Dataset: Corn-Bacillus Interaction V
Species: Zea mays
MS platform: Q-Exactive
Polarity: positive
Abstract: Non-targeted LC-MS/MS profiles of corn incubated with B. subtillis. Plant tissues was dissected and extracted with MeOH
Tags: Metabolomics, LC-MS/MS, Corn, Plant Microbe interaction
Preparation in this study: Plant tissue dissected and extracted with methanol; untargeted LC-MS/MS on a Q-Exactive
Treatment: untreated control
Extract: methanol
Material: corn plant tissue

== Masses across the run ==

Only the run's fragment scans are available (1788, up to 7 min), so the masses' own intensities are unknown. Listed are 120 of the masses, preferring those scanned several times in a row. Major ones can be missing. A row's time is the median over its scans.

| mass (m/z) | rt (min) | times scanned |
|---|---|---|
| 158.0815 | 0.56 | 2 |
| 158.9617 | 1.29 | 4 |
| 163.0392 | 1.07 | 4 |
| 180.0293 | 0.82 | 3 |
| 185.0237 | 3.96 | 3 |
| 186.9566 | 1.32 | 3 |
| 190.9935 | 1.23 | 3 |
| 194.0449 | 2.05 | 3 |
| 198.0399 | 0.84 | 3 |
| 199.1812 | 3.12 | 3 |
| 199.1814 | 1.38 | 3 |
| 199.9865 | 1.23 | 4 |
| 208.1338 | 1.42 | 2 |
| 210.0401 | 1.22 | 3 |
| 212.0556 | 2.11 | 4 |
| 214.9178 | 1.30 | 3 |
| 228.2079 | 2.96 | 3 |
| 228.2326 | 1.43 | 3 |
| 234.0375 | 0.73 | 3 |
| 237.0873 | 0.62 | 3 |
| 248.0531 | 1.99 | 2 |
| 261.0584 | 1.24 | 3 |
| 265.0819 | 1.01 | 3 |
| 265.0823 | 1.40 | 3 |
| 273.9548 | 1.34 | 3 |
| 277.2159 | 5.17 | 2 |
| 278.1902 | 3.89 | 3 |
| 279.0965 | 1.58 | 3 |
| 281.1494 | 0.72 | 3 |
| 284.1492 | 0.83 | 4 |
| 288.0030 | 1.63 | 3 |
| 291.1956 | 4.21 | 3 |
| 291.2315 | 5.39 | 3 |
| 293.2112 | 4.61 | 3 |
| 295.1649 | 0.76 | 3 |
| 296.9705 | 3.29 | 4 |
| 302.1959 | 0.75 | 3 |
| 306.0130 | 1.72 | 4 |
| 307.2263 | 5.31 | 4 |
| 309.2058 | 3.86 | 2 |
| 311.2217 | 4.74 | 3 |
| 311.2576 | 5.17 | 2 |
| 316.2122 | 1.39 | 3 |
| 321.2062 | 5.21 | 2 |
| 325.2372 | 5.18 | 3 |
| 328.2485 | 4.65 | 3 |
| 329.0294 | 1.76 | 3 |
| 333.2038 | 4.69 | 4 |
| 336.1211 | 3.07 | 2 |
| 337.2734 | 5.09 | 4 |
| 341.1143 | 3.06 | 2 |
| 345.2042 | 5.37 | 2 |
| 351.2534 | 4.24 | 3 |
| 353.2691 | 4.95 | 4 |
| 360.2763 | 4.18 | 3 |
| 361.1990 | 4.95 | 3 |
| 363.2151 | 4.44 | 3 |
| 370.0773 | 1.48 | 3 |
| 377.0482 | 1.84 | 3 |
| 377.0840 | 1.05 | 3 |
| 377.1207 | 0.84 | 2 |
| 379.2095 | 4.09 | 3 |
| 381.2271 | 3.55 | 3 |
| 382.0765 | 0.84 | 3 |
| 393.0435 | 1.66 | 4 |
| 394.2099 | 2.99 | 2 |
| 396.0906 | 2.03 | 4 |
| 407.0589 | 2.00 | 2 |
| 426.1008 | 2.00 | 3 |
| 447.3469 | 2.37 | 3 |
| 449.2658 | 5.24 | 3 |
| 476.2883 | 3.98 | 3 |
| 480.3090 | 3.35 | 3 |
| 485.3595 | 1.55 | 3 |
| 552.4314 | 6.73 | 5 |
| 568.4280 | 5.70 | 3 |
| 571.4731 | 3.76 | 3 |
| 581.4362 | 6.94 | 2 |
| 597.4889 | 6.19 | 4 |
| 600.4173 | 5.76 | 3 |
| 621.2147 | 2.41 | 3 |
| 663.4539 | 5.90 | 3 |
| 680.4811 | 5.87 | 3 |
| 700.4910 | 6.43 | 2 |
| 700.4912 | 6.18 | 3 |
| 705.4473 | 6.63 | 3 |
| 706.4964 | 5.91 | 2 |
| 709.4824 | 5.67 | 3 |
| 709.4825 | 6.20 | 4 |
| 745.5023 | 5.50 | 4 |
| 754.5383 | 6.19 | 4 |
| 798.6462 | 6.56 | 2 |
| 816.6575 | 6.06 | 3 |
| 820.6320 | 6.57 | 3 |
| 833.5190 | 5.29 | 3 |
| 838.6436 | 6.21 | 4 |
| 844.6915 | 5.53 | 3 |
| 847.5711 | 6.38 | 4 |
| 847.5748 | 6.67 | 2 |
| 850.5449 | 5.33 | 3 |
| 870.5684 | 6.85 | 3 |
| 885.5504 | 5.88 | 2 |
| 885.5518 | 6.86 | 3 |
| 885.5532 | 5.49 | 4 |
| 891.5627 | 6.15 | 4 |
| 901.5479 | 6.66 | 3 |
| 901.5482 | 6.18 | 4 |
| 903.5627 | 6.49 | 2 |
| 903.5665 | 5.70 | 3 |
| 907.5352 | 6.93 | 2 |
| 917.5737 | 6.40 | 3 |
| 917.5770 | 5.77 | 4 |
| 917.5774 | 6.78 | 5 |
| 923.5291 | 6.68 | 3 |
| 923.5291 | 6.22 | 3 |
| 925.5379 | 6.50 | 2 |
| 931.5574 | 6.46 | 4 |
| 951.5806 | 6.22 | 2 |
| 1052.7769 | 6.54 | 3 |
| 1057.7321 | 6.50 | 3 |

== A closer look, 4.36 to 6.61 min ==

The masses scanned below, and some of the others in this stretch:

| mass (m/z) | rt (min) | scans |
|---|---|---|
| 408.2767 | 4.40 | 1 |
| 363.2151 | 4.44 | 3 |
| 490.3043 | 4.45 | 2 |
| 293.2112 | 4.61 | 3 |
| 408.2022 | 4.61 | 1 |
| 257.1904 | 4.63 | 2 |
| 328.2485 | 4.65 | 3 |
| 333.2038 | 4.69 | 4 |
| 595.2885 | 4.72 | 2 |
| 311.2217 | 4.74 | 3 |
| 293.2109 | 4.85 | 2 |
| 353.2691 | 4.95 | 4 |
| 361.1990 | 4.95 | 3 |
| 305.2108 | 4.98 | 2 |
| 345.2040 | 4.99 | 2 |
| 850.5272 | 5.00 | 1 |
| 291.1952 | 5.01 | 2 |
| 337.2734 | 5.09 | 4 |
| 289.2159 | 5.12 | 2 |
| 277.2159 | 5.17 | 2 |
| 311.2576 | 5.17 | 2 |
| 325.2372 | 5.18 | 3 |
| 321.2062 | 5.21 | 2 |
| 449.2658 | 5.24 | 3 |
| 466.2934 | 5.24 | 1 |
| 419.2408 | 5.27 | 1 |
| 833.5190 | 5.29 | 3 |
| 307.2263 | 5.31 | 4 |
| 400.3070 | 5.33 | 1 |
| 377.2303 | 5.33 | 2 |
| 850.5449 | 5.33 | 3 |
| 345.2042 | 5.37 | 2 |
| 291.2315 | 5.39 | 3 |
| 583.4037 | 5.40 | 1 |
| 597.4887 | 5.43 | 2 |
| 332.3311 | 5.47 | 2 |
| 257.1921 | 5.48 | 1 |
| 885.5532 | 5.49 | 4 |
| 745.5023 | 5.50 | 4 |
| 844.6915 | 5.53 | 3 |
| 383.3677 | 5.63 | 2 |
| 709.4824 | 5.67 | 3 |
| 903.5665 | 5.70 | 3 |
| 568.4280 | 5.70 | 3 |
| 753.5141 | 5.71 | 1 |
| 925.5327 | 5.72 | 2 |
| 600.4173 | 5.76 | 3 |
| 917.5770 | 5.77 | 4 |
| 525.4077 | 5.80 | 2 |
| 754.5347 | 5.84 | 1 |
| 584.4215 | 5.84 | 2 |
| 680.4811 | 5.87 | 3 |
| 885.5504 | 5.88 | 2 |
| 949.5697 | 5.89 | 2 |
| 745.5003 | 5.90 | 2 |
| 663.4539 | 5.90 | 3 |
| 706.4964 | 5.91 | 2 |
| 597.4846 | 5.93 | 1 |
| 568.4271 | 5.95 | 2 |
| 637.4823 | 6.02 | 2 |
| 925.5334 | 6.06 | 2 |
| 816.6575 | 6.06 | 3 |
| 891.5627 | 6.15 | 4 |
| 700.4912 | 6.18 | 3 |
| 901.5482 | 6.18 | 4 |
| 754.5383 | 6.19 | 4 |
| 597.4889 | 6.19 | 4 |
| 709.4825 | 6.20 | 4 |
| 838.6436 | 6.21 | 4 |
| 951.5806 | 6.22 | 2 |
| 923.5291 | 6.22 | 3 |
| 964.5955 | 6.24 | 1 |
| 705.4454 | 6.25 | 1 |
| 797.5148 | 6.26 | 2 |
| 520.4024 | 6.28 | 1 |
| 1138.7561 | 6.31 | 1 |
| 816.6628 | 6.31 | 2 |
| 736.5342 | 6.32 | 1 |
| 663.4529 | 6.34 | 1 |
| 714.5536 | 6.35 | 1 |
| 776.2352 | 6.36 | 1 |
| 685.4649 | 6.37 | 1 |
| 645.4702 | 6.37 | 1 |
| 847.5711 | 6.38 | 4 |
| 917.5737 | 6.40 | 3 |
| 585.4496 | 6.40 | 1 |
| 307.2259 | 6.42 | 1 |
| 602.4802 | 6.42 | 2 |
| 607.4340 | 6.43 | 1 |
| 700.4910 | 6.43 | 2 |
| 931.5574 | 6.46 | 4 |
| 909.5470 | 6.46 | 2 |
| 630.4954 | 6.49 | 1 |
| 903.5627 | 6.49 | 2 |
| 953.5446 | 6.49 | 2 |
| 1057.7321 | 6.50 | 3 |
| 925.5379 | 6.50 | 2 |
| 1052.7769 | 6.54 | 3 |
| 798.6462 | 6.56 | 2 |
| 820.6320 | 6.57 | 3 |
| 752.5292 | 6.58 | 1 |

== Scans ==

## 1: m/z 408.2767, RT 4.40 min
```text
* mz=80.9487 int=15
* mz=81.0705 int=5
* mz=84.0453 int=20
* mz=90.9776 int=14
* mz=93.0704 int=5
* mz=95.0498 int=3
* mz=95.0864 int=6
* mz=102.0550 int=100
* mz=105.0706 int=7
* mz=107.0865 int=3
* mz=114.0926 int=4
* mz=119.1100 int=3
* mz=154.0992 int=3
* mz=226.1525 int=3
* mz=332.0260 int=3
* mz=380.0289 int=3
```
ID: Ranked ion formulas (unconfirmed): C23H38NO5+ 0.28. By mass alone: 105.0706 C8H9+, 102.0550 C4H8NO2+, 95.0864 C7H11+, 84.0453 C4H6NO+. Often a marker: 84.0453 (glutamate or glutamine fragment); isomers are possible.

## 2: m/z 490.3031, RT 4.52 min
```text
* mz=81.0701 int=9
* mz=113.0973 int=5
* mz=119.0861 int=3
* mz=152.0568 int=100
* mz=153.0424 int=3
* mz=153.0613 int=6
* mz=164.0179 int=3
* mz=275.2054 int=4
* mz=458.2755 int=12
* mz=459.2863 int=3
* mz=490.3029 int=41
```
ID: [M+H]+ of C25H39N5O5; a weak lead is C=C1C(COC(=O)OCCCCCCCCCCCC)C(O)CC1n1cnc2c(=O)[nH]c(N)nc21 or something close to it. This scan alone may not settle the call.
Fragment ions:
490.3029 C25H40N5O5+ precursor
458.2755 C24H36N5O4+ (CH4O lost)
152.0568 C5H6N5O+
81.0701 C6H9+

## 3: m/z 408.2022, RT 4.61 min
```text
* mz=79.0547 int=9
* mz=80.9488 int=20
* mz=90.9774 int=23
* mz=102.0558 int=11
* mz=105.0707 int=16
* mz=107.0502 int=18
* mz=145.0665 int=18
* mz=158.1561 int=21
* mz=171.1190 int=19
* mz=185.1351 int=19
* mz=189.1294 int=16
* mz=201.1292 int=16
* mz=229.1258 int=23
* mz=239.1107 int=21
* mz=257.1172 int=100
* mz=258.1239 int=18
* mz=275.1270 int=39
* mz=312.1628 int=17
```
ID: The ion is C21H30NO7+.

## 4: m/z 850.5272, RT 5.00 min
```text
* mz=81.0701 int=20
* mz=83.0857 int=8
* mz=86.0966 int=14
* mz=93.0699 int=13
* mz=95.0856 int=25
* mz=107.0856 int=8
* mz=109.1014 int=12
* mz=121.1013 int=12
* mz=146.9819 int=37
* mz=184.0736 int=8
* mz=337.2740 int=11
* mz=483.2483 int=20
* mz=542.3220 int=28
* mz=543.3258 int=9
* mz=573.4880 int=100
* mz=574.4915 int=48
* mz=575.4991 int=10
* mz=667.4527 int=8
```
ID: By mass alone: 121.1013 C9H13+, 109.1014 C8H13+, 107.0856 C8H11+, 95.0856 C7H11+, 93.0699 C7H9+, 86.0966 C5H12N+, 83.0857 C6H11+, 81.0701 C6H9+.

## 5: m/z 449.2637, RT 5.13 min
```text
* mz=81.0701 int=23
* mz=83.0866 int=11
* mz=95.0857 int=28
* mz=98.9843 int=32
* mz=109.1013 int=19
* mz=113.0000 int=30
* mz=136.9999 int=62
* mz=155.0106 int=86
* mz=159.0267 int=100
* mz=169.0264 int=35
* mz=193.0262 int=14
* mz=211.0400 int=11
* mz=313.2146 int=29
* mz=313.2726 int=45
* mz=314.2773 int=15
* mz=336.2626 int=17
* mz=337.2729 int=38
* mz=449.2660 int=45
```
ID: By mass alone: 109.1013 C8H13+, 95.0857 C7H11+, 81.0701 C6H9+.

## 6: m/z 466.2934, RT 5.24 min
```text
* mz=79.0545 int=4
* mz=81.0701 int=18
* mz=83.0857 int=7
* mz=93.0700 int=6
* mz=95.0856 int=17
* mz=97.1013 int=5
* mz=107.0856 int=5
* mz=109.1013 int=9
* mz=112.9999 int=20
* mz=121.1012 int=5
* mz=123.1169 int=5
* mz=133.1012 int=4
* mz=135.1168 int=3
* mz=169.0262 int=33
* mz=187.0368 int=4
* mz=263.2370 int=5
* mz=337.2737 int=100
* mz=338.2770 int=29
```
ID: [M+NH4]+ of C22H41O7P; a weak lead is CCCCCC=CCC=CCCCCCCCC(=O)OCC(O)COP(=O)(O)OC or something close to it.
Fragment ions:
337.2737 C21H37O3+
263.2370 C18H31O+
169.0262 C4H10O5P+
133.1012 C10H13+
123.1169 C9H15+
121.1012 C9H13+
112.9999 CH6O4P+
109.1013 C8H13+
107.0856 C8H11+
97.1013 C7H13+
95.0856 C7H11+
93.0700 C7H9+
83.0857 C6H11+
81.0701 C6H9+

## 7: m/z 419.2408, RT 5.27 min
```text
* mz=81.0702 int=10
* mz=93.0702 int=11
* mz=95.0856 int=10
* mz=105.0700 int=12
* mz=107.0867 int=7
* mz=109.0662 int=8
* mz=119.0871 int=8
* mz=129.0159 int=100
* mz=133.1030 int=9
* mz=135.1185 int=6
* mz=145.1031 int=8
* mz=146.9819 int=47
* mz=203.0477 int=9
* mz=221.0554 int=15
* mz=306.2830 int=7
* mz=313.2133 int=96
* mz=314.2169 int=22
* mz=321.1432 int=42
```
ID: Tentative composition C22H36NaO6+.
Fragment ions:
313.2133 C19H30NaO2+ (C3H6O4 lost)
129.0159 C3H6NaO4+
105.0700 C8H9+
95.0856 C7H11+
93.0702 C7H9+
81.0702 C6H9+

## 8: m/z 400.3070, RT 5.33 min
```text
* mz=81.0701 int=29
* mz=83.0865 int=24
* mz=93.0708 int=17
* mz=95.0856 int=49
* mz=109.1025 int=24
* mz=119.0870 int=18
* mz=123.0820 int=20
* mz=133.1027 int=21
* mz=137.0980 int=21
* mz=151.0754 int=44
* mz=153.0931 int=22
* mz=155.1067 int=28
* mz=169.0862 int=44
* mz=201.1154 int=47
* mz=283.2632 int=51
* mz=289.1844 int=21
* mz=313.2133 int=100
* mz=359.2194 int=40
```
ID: Tentative composition C22H42NO5+.
Fragment ions:
283.2632 C18H35O2+ (C4H7NO3 lost)
201.1154 C13H15NO+•
169.0862 C9H13O3+
155.1067 C9H15O2+
151.0754 C9H11O2+
95.0856 C7H11+
93.0708 C7H9+
83.0865 C6H11+
81.0701 C6H9+

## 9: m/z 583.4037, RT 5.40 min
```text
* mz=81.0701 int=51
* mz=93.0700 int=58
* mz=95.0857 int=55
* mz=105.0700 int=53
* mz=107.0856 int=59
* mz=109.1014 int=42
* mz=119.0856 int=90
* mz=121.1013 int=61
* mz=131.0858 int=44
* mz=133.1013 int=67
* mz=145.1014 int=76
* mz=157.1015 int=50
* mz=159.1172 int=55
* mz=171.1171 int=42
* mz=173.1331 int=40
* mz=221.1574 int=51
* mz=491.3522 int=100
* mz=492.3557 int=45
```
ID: Likely formula C36H54O6 ([M+H]+, ion C36H55O6+).
Fragment ions:
491.3522 C33H47O3+ (C3H8O3 lost)
173.1331 C13H17+
171.1171 C13H15+
159.1172 C12H15+
157.1015 C12H13+
145.1014 C11H13+
133.1013 C10H13+
131.0858 C10H11+
121.1013 C9H13+
119.0856 C9H11+
109.1014 C8H13+
107.0856 C8H11+
105.0700 C8H9+
95.0857 C7H11+
93.0700 C7H9+
81.0701 C6H9+

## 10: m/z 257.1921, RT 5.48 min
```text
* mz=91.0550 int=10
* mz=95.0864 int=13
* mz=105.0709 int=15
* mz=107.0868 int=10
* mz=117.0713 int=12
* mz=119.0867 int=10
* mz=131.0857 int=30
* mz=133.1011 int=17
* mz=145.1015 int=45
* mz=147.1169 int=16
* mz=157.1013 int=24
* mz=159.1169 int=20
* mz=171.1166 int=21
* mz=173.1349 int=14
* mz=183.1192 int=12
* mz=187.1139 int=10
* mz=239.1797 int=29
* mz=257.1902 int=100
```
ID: Tentative composition C18H25O+.
Fragment ions:
257.1902 C18H25O+ precursor
239.1797 C18H23+ (H2O lost)
171.1166 C13H15+ (C5H10O lost)
159.1169 C12H15+ (C6H10O lost)
157.1013 C12H13+ (C6H12O lost)
147.1169 C11H15+ (C7H10O lost)
145.1015 C11H13+ (C7H12O lost)
133.1011 C10H13+ (C8H12O lost)
131.0857 C10H11+ (C8H14O lost)
105.0709 C8H9+ (C10H16O lost)
95.0864 C7H11+ (C11H14O lost)
91.0550 C7H7+ (C11H18O lost)

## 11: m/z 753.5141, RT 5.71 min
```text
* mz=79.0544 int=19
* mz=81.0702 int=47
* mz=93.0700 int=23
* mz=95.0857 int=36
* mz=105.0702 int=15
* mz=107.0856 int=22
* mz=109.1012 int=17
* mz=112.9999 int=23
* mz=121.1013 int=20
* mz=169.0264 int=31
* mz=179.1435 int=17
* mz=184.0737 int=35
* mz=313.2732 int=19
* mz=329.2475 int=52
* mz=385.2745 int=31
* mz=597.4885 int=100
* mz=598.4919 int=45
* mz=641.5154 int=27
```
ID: Ranked ion formulas (unconfirmed): C40H74NaO11+ 0.13. By mass alone: 121.1013 C9H13+, 109.1012 C8H13+, 107.0856 C8H11+, 105.0702 C8H9+, 95.0857 C7H11+, 93.0700 C7H9+, 81.0702 C6H9+, 79.0544 C6H7+.

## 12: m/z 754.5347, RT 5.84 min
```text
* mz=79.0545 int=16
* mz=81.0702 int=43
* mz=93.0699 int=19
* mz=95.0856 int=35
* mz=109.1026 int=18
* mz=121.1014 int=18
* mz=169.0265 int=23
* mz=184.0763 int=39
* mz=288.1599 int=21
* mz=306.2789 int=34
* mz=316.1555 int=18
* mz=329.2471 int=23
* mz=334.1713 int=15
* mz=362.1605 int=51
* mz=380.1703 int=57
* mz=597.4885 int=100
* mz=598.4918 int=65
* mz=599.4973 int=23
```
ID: Tentative composition C42H77NO8P+.
Fragment ions:
329.2471 C22H33O2+
316.1555 C18H22NO4+
306.2789 C20H36NO+
288.1599 C17H22NO3+
184.0763 C12H10NO+
169.0265 C4H10O5P+
121.1014 C9H13+
95.0856 C7H11+
93.0699 C7H9+
81.0702 C6H9+
79.0545 C6H7+

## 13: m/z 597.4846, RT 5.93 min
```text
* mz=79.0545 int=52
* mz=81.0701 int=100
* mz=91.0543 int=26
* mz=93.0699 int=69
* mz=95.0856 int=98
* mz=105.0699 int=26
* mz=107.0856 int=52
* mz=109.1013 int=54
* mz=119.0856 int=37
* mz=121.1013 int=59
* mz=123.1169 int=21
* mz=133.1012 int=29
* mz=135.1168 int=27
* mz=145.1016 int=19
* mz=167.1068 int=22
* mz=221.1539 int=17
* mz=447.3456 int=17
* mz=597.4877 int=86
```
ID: Tentative composition C39H65O4+.
Fragment ions:
597.4877 C39H65O4+ precursor
447.3456 C28H47O4+ (C11H18 lost)
221.1539 C14H21O2+
167.1068 C10H15O2+
145.1016 C11H13+
135.1168 C10H15+
133.1012 C10H13+
123.1169 C9H15+
121.1013 C9H13+
119.0856 C9H11+
109.1013 C8H13+
107.0856 C8H11+
105.0699 C8H9+
95.0856 C7H11+
93.0699 C7H9+
91.0543 C7H7+
81.0701 C6H9+
79.0545 C6H7+

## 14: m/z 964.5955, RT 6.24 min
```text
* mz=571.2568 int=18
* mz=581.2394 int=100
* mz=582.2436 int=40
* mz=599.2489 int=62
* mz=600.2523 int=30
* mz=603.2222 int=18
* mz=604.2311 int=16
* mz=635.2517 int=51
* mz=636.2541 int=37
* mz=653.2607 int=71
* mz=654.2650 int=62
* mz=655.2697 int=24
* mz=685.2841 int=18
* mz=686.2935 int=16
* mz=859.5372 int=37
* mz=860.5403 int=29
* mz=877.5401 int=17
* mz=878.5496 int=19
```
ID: Unassigned.

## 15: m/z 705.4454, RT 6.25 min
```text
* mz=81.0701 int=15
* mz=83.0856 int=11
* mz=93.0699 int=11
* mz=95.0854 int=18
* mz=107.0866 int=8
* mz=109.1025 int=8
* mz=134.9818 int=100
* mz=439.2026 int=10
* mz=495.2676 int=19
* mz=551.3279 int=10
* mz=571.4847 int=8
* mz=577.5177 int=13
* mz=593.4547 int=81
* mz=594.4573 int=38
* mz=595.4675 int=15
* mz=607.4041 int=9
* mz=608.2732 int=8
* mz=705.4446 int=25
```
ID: [M+Na]+ of C38H67O8P; probably CCC=CCC=CCC=CCCCCCCCC(=O)OC(COC(=O)CCCCCCCC=CCCCCCC)COP(=O)(O)OC or a near isomer.
Fragment ions:
705.4446 C38H67NaO8P+ precursor
595.4675 C37H64NaO4+ (CH3O4P lost)
134.9818 CH5NaO4P+
107.0866 C8H11+
95.0854 C7H11+
93.0699 C7H9+
83.0856 C6H11+
81.0701 C6H9+

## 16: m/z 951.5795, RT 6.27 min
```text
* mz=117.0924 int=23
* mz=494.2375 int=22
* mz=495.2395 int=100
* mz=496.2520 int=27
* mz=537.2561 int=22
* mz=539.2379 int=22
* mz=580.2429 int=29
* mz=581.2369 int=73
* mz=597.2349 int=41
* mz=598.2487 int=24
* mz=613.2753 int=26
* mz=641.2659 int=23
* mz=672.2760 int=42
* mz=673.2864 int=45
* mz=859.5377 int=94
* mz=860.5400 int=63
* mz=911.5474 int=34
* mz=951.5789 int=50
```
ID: Unknown.

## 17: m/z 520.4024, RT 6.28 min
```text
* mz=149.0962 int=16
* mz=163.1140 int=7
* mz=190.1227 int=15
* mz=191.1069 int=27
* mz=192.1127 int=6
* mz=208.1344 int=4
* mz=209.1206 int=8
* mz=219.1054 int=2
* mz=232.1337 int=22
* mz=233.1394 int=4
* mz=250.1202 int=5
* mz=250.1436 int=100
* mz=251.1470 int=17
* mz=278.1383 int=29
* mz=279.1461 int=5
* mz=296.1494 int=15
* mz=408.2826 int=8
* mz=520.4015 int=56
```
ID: Ranked ion formulas (unconfirmed): C28H58NO5S+ 0.15; C31H54NO5+ 0.11.

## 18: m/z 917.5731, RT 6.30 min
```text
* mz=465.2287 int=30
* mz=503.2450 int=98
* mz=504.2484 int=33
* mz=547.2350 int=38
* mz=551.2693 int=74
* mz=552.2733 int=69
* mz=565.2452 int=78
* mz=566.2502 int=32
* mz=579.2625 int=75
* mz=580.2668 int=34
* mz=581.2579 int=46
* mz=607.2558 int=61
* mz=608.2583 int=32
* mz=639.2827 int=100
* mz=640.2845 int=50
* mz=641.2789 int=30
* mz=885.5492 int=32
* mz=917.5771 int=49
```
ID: Tentative composition C56H77N4O7+.
Ranked candidates for C56H76N4O7 [M+H]+:
C=Cc1c(C)c2cc3nc(c4c5nc(cc6[nH]c(cc1[nH]2)c(C)c6CC)C(C)=C5C(=O)OC4(OC)C(=O)OC)C(CCC(=O)OCC=C(C)CCCC(C)CCCC(C)CCCC(C)C)C3C 27%
C=Cc1c2[nH]c(c1C)C=C1N=C(C(=C(O)C(=O)OC)C3=NC(=CC4=NC(=C2)C(C)=C4CC)C(C)=C3C(=O)OC)C(CCC(=O)OCC=C(C)CCCC(C)CCCC(C)CCCC(C)C)C1C 4%
other 69%
Fragment ions:
917.5771 C56H77N4O7+ precursor
885.5492 C55H73N4O6+ (CH4O lost)
639.2827 C36H39N4O7+
607.2558 C35H35N4O6+
579.2625 C34H35N4O5+
565.2452 C33H33N4O5+
551.2693 C35H37NO5+•
547.2350 C33H31N4O4+

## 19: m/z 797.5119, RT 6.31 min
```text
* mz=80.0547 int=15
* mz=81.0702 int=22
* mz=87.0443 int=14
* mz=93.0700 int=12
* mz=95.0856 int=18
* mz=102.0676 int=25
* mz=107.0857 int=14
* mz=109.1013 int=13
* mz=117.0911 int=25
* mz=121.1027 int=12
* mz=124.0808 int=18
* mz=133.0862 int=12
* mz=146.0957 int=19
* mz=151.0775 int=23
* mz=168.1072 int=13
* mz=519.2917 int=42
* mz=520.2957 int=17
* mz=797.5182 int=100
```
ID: By mass alone: 146.0957 C10H12N+, 133.0862 C6H13O3+, 109.1013 C8H13+, 107.0857 C8H11+, 95.0856 C7H11+, 93.0700 C7H9+, 87.0443 C4H7O2+, 81.0702 C6H9+. Often a marker: 133.0862 (polyethylene glycol unit); isomers are possible.

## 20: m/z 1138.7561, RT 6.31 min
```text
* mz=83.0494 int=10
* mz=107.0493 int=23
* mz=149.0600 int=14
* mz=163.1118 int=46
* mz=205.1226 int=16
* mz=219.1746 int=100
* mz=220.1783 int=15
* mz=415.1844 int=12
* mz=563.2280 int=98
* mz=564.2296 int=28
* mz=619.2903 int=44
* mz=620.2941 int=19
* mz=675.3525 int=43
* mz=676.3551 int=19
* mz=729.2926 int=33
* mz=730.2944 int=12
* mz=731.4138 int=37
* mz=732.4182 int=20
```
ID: Tentative composition C69H104NO12+.
Ranked candidates for C69H100O12 [M+NH4]+:
CC(C)(C)c1cc(CCC(=O)OC(OC(=O)CCc2cc(C(C)(C)C)c(O)c(C(C)(C)C)c2)(OC(=O)CCc2cc(C(C)(C)C)c(O)c(C(C)(C)C)c2)OC(=O)CCc2cc(C(C)(C)C)c(O)c(C(C)(C)C)c2)cc(C(C)(C)C)c1O 11%
CC(C)(C)c1cc(CCC(=O)OCC(COC(=O)CCc2cc(C(C)(C)C)c(O)c(C(C)(C)C)c2)(COC(=O)CCc2cc(C(C)(C)C)c(O)c(C(C)(C)C)c2)COC(=O)CCc2cc(C(C)(C)C)c(O)c(C(C)(C)C)c2)ccc1O 9%
other 80%
Fragment ions:
731.4138 C44H59O9+
729.2926 C41H45O12+
675.3525 C40H51O9+
415.1844 C19H29NO9+•
219.1746 C15H23O+
205.1226 C13H17O2+
163.1118 C11H15O+
149.0600 C9H9O2+
107.0493 C7H7O+
83.0494 C5H7O+

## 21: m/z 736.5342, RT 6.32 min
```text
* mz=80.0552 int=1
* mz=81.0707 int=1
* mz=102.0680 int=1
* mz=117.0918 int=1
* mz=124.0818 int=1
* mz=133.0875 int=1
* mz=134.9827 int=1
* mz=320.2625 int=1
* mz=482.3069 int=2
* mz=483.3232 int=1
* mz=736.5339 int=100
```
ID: Tentative composition C40H75NNaO9+. This scan alone may not settle the call.

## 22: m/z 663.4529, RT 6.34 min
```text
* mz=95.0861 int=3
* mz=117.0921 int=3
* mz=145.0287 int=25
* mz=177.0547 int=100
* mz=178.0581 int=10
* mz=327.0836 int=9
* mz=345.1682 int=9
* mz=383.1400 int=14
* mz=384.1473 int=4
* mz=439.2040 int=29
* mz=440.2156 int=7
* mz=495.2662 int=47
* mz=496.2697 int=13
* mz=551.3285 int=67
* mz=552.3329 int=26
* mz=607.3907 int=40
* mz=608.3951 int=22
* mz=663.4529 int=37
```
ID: The ion is C42H64O4P+.
Fragment ions:
663.4529 C42H64O4P+ precursor
607.3907 C38H56O4P+ (C4H8 lost)
551.3285 C34H48O4P+ (C8H16 lost)
495.2662 C30H40O4P+ (C12H24 lost)
439.2040 C26H32O4P+
383.1400 C22H24O4P+

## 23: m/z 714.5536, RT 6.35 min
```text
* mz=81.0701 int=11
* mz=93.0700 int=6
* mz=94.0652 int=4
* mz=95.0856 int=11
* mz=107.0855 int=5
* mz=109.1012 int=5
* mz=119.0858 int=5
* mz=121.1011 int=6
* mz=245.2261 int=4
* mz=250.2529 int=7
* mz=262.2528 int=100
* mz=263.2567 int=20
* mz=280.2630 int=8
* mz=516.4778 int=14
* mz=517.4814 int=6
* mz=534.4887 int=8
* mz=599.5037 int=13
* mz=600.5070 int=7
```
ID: Tentatively the lipid HexCer 34:2;O3 (C40H75NO9, [M+H]+).
Fragment ions:
599.5037 C39H67O4+
534.4887 C34H64NO3+ (C6H12O6 lost)
516.4778 C34H62NO2+ (C6H14O7 lost)
280.2630 C18H34NO+
262.2528 C18H32N+
250.2529 C17H32N+
245.2261 C18H29+
121.1011 C9H13+
119.0858 C9H11+
109.1012 C8H13+
107.0855 C8H11+
95.0856 C7H11+
94.0652 C6H8N+
93.0700 C7H9+
81.0701 C6H9+

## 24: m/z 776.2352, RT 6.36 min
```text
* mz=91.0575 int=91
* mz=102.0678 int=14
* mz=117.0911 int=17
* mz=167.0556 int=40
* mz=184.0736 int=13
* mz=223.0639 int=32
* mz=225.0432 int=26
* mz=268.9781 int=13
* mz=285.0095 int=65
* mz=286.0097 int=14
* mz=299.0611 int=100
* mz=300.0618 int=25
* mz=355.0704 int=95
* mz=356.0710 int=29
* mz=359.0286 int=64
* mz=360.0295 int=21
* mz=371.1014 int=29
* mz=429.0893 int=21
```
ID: Reads as siloxane background ion.

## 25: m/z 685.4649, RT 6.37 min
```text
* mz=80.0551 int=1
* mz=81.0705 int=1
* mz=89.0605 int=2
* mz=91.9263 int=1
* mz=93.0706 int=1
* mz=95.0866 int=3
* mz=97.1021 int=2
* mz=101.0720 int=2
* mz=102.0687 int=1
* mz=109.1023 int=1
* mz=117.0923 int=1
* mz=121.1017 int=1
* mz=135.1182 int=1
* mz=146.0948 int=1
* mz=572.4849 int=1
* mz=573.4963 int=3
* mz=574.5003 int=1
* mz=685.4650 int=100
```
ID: By mass alone: 121.1017 C9H13+, 97.1021 C7H13+, 93.0706 C7H9+, 89.0605 C4H9O2+, 81.0705 C6H9+. Often a marker: 89.0605 (polyethylene glycol unit); isomers are possible.

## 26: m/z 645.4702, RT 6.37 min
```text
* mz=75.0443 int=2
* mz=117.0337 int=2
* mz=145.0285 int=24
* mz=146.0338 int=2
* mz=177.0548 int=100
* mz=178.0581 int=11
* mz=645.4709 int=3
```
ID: Tentative composition C39H65O7+.
Fragment ions:
645.4709 C39H65O7+ precursor
177.0548 C10H9O3+
145.0285 C9H5O2+

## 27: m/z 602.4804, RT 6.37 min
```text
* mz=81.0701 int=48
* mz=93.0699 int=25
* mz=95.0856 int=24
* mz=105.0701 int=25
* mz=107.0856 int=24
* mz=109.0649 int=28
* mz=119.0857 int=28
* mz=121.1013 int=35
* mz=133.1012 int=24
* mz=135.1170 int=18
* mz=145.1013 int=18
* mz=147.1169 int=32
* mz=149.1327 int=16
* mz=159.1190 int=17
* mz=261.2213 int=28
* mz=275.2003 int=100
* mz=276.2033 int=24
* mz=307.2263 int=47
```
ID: Tentative composition C37H64NO5+.
Fragment ions:
307.2263 C19H31O3+
275.2003 C18H27O2+
261.2213 C18H29O+
149.1327 C11H17+
147.1169 C11H15+
145.1013 C11H13+
135.1170 C10H15+
133.1012 C10H13+
121.1013 C9H13+
119.0857 C9H11+
109.0649 C7H9O+
107.0856 C8H11+
105.0701 C8H9+
95.0856 C7H11+
93.0699 C7H9+
81.0701 C6H9+

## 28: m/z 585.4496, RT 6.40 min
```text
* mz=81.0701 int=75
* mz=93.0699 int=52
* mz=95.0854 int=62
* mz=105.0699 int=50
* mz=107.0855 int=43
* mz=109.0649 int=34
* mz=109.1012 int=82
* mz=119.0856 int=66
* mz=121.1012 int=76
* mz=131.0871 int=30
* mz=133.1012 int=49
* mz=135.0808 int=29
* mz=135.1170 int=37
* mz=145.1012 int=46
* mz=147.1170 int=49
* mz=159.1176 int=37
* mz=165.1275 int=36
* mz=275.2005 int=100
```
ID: Tentative composition C37H61O5+.
Fragment ions:
275.2005 C18H27O2+
165.1275 C11H17O+
159.1176 C12H15+
147.1170 C11H15+
145.1012 C11H13+
135.1170 C10H15+
135.0808 C9H11O+
133.1012 C10H13+
121.1012 C9H13+
119.0856 C9H11+
109.1012 C8H13+
109.0649 C7H9O+
107.0855 C8H11+
105.0699 C8H9+
95.0854 C7H11+
93.0699 C7H9+
81.0701 C6H9+

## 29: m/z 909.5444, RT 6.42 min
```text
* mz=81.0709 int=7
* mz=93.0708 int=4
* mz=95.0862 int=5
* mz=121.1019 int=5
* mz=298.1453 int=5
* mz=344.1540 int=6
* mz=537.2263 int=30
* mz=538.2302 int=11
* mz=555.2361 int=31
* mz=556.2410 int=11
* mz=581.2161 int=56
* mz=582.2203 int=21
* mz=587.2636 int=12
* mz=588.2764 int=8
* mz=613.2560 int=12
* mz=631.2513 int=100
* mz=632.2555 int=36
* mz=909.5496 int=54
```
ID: By mass alone: 95.0862 C7H11+, 81.0709 C6H9+.

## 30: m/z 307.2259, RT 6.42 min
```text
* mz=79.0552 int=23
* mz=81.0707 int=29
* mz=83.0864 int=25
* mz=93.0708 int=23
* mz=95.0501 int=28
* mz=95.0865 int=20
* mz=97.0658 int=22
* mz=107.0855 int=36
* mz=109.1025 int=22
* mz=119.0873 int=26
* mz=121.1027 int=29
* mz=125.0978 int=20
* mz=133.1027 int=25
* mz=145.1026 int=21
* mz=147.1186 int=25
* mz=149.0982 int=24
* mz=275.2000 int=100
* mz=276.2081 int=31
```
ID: Tentative composition C19H31O3+. This scan alone may not settle the call.
Fragment ions:
276.2081 C18H28O2+•
275.2000 C18H27O2+ (CH4O lost)
107.0855 C8H11+
97.0658 C6H9O+
95.0865 C7H11+
95.0501 C6H7O+
93.0708 C7H9+
83.0864 C6H11+
81.0707 C6H9+
79.0552 C6H7+

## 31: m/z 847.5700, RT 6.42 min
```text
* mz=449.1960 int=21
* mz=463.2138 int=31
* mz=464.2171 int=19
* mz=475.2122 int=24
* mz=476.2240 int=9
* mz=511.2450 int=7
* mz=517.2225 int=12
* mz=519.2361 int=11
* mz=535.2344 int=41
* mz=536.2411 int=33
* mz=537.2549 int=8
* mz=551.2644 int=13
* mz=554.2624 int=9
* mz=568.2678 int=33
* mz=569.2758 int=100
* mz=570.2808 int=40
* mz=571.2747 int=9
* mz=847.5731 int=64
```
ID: Tentative composition C53H75N4O5+.
Fragment ions:
847.5731 C53H75N4O5+ precursor
569.2758 C33H37N4O5+
568.2678 C33H36N4O5+•
554.2624 C33H36N3O5+
551.2644 C33H35N4O4+
536.2411 C34H34NO5+
535.2344 C32H31N4O4+
517.2225 C34H31NO4+•
476.2240 C32H30NO3+
475.2122 C30H27N4O2+
464.2171 C26H30N3O5+
463.2138 C29H27N4O2+
449.1960 C28H25N4O2+

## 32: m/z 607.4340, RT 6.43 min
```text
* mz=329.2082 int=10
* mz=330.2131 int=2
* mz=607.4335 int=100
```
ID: Tentative composition C37H60NaO5+.
Fragment ions:
607.4335 C37H60NaO5+ precursor
329.2082 C19H30NaO3+

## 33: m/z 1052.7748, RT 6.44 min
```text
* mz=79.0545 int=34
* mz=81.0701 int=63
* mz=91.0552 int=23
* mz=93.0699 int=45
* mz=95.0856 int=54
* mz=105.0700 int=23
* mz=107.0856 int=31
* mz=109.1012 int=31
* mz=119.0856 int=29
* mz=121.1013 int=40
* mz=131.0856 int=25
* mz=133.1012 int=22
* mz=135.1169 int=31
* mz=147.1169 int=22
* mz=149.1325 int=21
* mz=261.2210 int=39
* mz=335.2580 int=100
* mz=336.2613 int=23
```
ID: By mass alone: 149.1325 C11H17+, 147.1169 C11H15+, 135.1169 C10H15+, 133.1012 C10H13+, 131.0856 C10H11+, 121.1013 C9H13+, 119.0856 C9H11+, 109.1012 C8H13+, 107.0856 C8H11+, 105.0700 C8H9+, 95.0856 C7H11+, 93.0699 C7H9+, 91.0552 C7H7+, 81.0701 C6H9+, 79.0545 C6H7+. Often a marker: 91.0552 (benzyl or tropylium); isomers are possible.

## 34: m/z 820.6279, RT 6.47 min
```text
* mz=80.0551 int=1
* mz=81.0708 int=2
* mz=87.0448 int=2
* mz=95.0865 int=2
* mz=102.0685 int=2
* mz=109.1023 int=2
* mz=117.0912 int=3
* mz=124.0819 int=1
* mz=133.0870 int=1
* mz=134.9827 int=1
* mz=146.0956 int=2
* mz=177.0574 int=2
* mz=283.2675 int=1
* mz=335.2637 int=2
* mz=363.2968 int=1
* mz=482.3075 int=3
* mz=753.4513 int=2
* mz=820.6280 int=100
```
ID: Likely the lipid HexCer 40:2;O3 (C46H87NO9, [M+Na]+). Another ion of the same compound would help confirm this.
Fragment ions:
820.6280 C46H87NNaO9+ precursor
482.3075 C24H45NNaO7+
177.0574 C13H7N+•
146.0956 C10H12N+
117.0912 C6H13O2+
95.0865 C7H11+
87.0448 C4H7O2+
81.0708 C6H9+

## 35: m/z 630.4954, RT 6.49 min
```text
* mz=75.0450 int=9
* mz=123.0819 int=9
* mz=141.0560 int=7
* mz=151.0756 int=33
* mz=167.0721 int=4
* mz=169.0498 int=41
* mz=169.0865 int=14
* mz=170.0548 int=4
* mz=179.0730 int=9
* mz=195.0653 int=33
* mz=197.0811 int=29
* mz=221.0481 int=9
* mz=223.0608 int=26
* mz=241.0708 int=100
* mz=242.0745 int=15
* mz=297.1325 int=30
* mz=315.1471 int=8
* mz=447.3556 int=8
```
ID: Likely formula C35H64O8 ([M+NH4]+, ion C35H68NO8+).
Fragment ions:
297.1325 C15H21O6+
241.0708 C11H13O6+
223.0608 C11H11O5+
197.0811 C10H13O4+
195.0653 C10H11O4+
169.0865 C9H13O3+
169.0498 C8H9O4+
151.0756 C9H11O2+
75.0450 C3H7O2+

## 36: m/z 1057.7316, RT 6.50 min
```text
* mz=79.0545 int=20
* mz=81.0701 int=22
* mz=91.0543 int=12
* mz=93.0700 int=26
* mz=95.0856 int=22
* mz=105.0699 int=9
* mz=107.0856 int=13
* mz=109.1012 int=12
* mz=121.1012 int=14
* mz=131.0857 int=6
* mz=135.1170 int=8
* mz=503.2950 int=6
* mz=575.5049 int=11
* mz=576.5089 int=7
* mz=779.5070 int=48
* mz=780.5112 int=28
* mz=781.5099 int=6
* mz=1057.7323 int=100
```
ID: By mass alone: 135.1170 C10H15+, 131.0857 C10H11+, 121.1012 C9H13+, 109.1012 C8H13+, 107.0856 C8H11+, 105.0699 C8H9+, 95.0856 C7H11+, 93.0700 C7H9+, 91.0543 C7H7+, 81.0701 C6H9+, 79.0545 C6H7+. Often a marker: 91.0543 (benzyl or tropylium); isomers are possible.

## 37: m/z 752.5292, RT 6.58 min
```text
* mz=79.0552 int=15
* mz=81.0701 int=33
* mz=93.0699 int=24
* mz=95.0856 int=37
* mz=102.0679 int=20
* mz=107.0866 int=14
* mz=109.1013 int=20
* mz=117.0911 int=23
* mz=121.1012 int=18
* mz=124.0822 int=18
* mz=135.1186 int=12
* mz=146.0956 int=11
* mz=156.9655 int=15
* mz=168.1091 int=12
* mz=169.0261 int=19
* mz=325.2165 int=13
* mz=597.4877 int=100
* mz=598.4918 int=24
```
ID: By mass alone: 121.1012 C9H13+, 109.1013 C8H13+, 95.0856 C7H11+, 93.0699 C7H9+, 81.0701 C6H9+, 79.0552 C6H7+.

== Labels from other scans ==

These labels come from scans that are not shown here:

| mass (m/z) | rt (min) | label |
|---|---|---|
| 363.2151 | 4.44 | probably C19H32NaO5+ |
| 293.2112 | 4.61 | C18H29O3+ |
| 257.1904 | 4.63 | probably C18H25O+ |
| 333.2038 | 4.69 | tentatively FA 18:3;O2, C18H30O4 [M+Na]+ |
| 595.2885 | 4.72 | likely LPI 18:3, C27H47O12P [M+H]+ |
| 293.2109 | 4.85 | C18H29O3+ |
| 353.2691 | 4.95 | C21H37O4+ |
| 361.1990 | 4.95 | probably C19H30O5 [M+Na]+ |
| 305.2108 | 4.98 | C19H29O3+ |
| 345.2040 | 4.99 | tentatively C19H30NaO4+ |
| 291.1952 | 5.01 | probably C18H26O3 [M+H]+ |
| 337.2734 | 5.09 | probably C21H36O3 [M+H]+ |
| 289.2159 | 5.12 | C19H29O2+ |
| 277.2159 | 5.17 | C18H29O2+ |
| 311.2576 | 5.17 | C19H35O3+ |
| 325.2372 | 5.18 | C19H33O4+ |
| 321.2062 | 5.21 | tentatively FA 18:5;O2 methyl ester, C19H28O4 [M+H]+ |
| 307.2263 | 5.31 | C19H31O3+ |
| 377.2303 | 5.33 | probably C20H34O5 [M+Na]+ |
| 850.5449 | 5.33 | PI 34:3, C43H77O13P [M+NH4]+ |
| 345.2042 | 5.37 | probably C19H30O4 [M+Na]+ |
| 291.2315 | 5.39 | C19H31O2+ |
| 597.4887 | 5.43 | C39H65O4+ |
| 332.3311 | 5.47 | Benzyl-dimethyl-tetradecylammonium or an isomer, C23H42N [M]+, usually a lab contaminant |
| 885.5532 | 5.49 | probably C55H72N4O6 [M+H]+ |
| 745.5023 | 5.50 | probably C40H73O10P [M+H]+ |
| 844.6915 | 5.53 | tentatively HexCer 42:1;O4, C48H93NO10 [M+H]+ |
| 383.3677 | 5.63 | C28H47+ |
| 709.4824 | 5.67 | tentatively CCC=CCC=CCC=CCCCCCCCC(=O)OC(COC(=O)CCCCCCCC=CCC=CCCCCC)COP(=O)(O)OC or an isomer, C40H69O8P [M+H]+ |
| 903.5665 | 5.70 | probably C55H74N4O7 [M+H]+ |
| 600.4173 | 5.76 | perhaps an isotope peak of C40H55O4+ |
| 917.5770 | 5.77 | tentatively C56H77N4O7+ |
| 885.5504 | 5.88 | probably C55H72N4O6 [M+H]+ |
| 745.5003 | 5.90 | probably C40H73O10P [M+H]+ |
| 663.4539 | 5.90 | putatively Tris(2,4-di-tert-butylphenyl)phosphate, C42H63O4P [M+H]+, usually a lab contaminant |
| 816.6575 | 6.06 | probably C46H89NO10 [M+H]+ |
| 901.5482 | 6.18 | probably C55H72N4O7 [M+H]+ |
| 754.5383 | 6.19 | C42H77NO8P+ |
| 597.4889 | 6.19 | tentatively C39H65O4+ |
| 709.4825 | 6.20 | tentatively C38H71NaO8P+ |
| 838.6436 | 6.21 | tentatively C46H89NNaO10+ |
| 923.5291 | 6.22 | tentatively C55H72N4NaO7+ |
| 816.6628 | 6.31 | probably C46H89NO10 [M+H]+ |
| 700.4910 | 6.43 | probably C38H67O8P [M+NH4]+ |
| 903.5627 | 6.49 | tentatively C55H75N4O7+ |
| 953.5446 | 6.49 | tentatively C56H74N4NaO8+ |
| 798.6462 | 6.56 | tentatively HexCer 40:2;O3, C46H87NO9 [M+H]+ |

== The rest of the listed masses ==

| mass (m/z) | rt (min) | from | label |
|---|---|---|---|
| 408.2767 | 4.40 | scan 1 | unknown |
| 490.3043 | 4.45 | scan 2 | tentatively C=C1C(COC(=O)OCCCCCCCCCCCC)C(O)CC1n1cnc2c(=O)[nH]c(N)nc21 or an isomer, C25H39N5O5 [M+H]+ |
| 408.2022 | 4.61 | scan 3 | probably C21H30NO7+ |
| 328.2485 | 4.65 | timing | probably [M+NH4]+ of the molecule that gives 333.2038 (tentatively FA 18:3;O2) |
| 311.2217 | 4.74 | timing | probably [M+H]+ of the molecule that gives 333.2038 (tentatively FA 18:3;O2) |
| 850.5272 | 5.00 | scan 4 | unknown |
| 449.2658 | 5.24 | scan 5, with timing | probably [M+H]+ of the molecule that gives 466.2934 (tentatively CCCCCC=CCC=CCCCCCCCC(=O)OCC(O)COP(=O)(O)OC or an isomer) |
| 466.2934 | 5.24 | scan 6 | tentatively CCCCCC=CCC=CCCCCCCCC(=O)OCC(O)COP(=O)(O)OC or an isomer, C22H41O7P [M+NH4]+ |
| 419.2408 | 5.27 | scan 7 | tentatively C22H36NaO6+ |
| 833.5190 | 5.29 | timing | probably [M+H]+ of the molecule that gives 850.5449 (PI 34:3) |
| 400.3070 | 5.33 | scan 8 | tentatively C22H42NO5+ |
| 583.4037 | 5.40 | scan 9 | probably C36H54O6 [M+H]+ |
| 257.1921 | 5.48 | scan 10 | tentatively C18H25O+ |
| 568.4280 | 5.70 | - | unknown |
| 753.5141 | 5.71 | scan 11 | unknown |
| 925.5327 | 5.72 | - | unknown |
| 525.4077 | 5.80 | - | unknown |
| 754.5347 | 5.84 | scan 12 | tentatively C42H77NO8P+ |
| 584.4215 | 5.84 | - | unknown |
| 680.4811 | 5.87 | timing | probably [M+NH4]+ of the molecule that gives 663.4539 (putatively Tris(2,4-di-tert-butylphenyl)phosphate), usually a lab contaminant |
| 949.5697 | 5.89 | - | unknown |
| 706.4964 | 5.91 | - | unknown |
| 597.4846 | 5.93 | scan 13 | tentatively C39H65O4+ |
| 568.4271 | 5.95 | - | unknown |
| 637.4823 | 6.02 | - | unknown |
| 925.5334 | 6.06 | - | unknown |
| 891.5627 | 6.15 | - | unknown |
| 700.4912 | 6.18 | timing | probably [M+NH4]+ of the molecule that gives 705.4454 (C38H67O8P) |
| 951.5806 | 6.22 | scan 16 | unknown |
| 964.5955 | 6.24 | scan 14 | unknown |
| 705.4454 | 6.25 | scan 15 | likely CCC=CCC=CCC=CCCCCCCCC(=O)OC(COC(=O)CCCCCCCC=CCCCCCC)COP(=O)(O)OC or an isomer, C38H67O8P [M+Na]+ |
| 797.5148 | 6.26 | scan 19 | unknown |
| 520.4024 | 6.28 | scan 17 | unknown |
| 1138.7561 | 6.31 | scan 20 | tentatively C69H104NO12+ |
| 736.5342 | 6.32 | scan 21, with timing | probably [M+Na]+ of the molecule that gives 714.5536 (tentatively HexCer 34:2;O3) |
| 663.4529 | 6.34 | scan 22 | C42H64O4P+ |
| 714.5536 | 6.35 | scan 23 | tentatively HexCer 34:2;O3, C40H75NO9 [M+H]+ |
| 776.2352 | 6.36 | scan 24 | probably a siloxane background ion |
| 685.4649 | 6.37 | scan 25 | unknown |
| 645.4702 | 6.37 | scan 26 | tentatively C39H65O7+ |
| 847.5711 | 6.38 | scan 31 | tentatively C53H75N4O5+ |
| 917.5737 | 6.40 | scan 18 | tentatively C56H77N4O7+ |
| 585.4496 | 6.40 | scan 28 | tentatively C37H61O5+ |
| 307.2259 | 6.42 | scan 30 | tentatively C19H31O3+ |
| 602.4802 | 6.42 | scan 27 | tentatively C37H64NO5+ |
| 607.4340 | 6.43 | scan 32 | tentatively C37H60NaO5+ |
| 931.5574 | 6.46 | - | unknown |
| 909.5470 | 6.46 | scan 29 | unknown |
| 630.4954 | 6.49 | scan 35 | probably C35H64O8 [M+NH4]+ |
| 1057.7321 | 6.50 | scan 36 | unknown |
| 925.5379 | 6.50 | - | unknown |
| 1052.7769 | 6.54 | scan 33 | unknown |
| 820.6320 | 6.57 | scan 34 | likely HexCer 40:2;O3, C46H87NO9 [M+Na]+ |
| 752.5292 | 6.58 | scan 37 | unknown |

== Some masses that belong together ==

- At 4.69 min, 3 masses probably come from one molecule, tentatively FA 18:3;O2 (C18H30O4): 333.2038 [M+Na]+, 311.2217 [M+H]+ and 328.2485 [M+NH4]+.
- At 5.24 min, 2 masses probably come from one molecule, tentatively CCCCCC=CCC=CCCCCCCCC(=O)OCC(O)COP(=O)(O)OC or an isomer (C22H41O7P): 466.2934 [M+NH4]+ and 449.2658 [M+H]+.
- At 5.33 min, 2 masses probably come from one molecule, PI 34:3 (C43H77O13P): 850.5449 [M+NH4]+ and 833.5190 [M+H]+.
- At 5.90 min, 2 masses probably come from one molecule, putatively Tris(2,4-di-tert-butylphenyl)phosphate (C42H63O4P), usually a lab contaminant: 663.4539 [M+H]+ and 680.4811 [M+NH4]+.
- At 6.25 min, 2 masses probably come from one molecule, likely CCC=CCC=CCC=CCCCCCCCC(=O)OC(COC(=O)CCCCCCCC=CCCCCCC)COP(=O)(O)OC or an isomer (C38H67O8P): 705.4454 [M+Na]+ and 700.4912 [M+NH4]+.
- At 6.35 min, 2 masses probably come from one molecule, tentatively HexCer 34:2;O3 (C40H75NO9): 714.5536 [M+H]+ and 736.5342 [M+Na]+.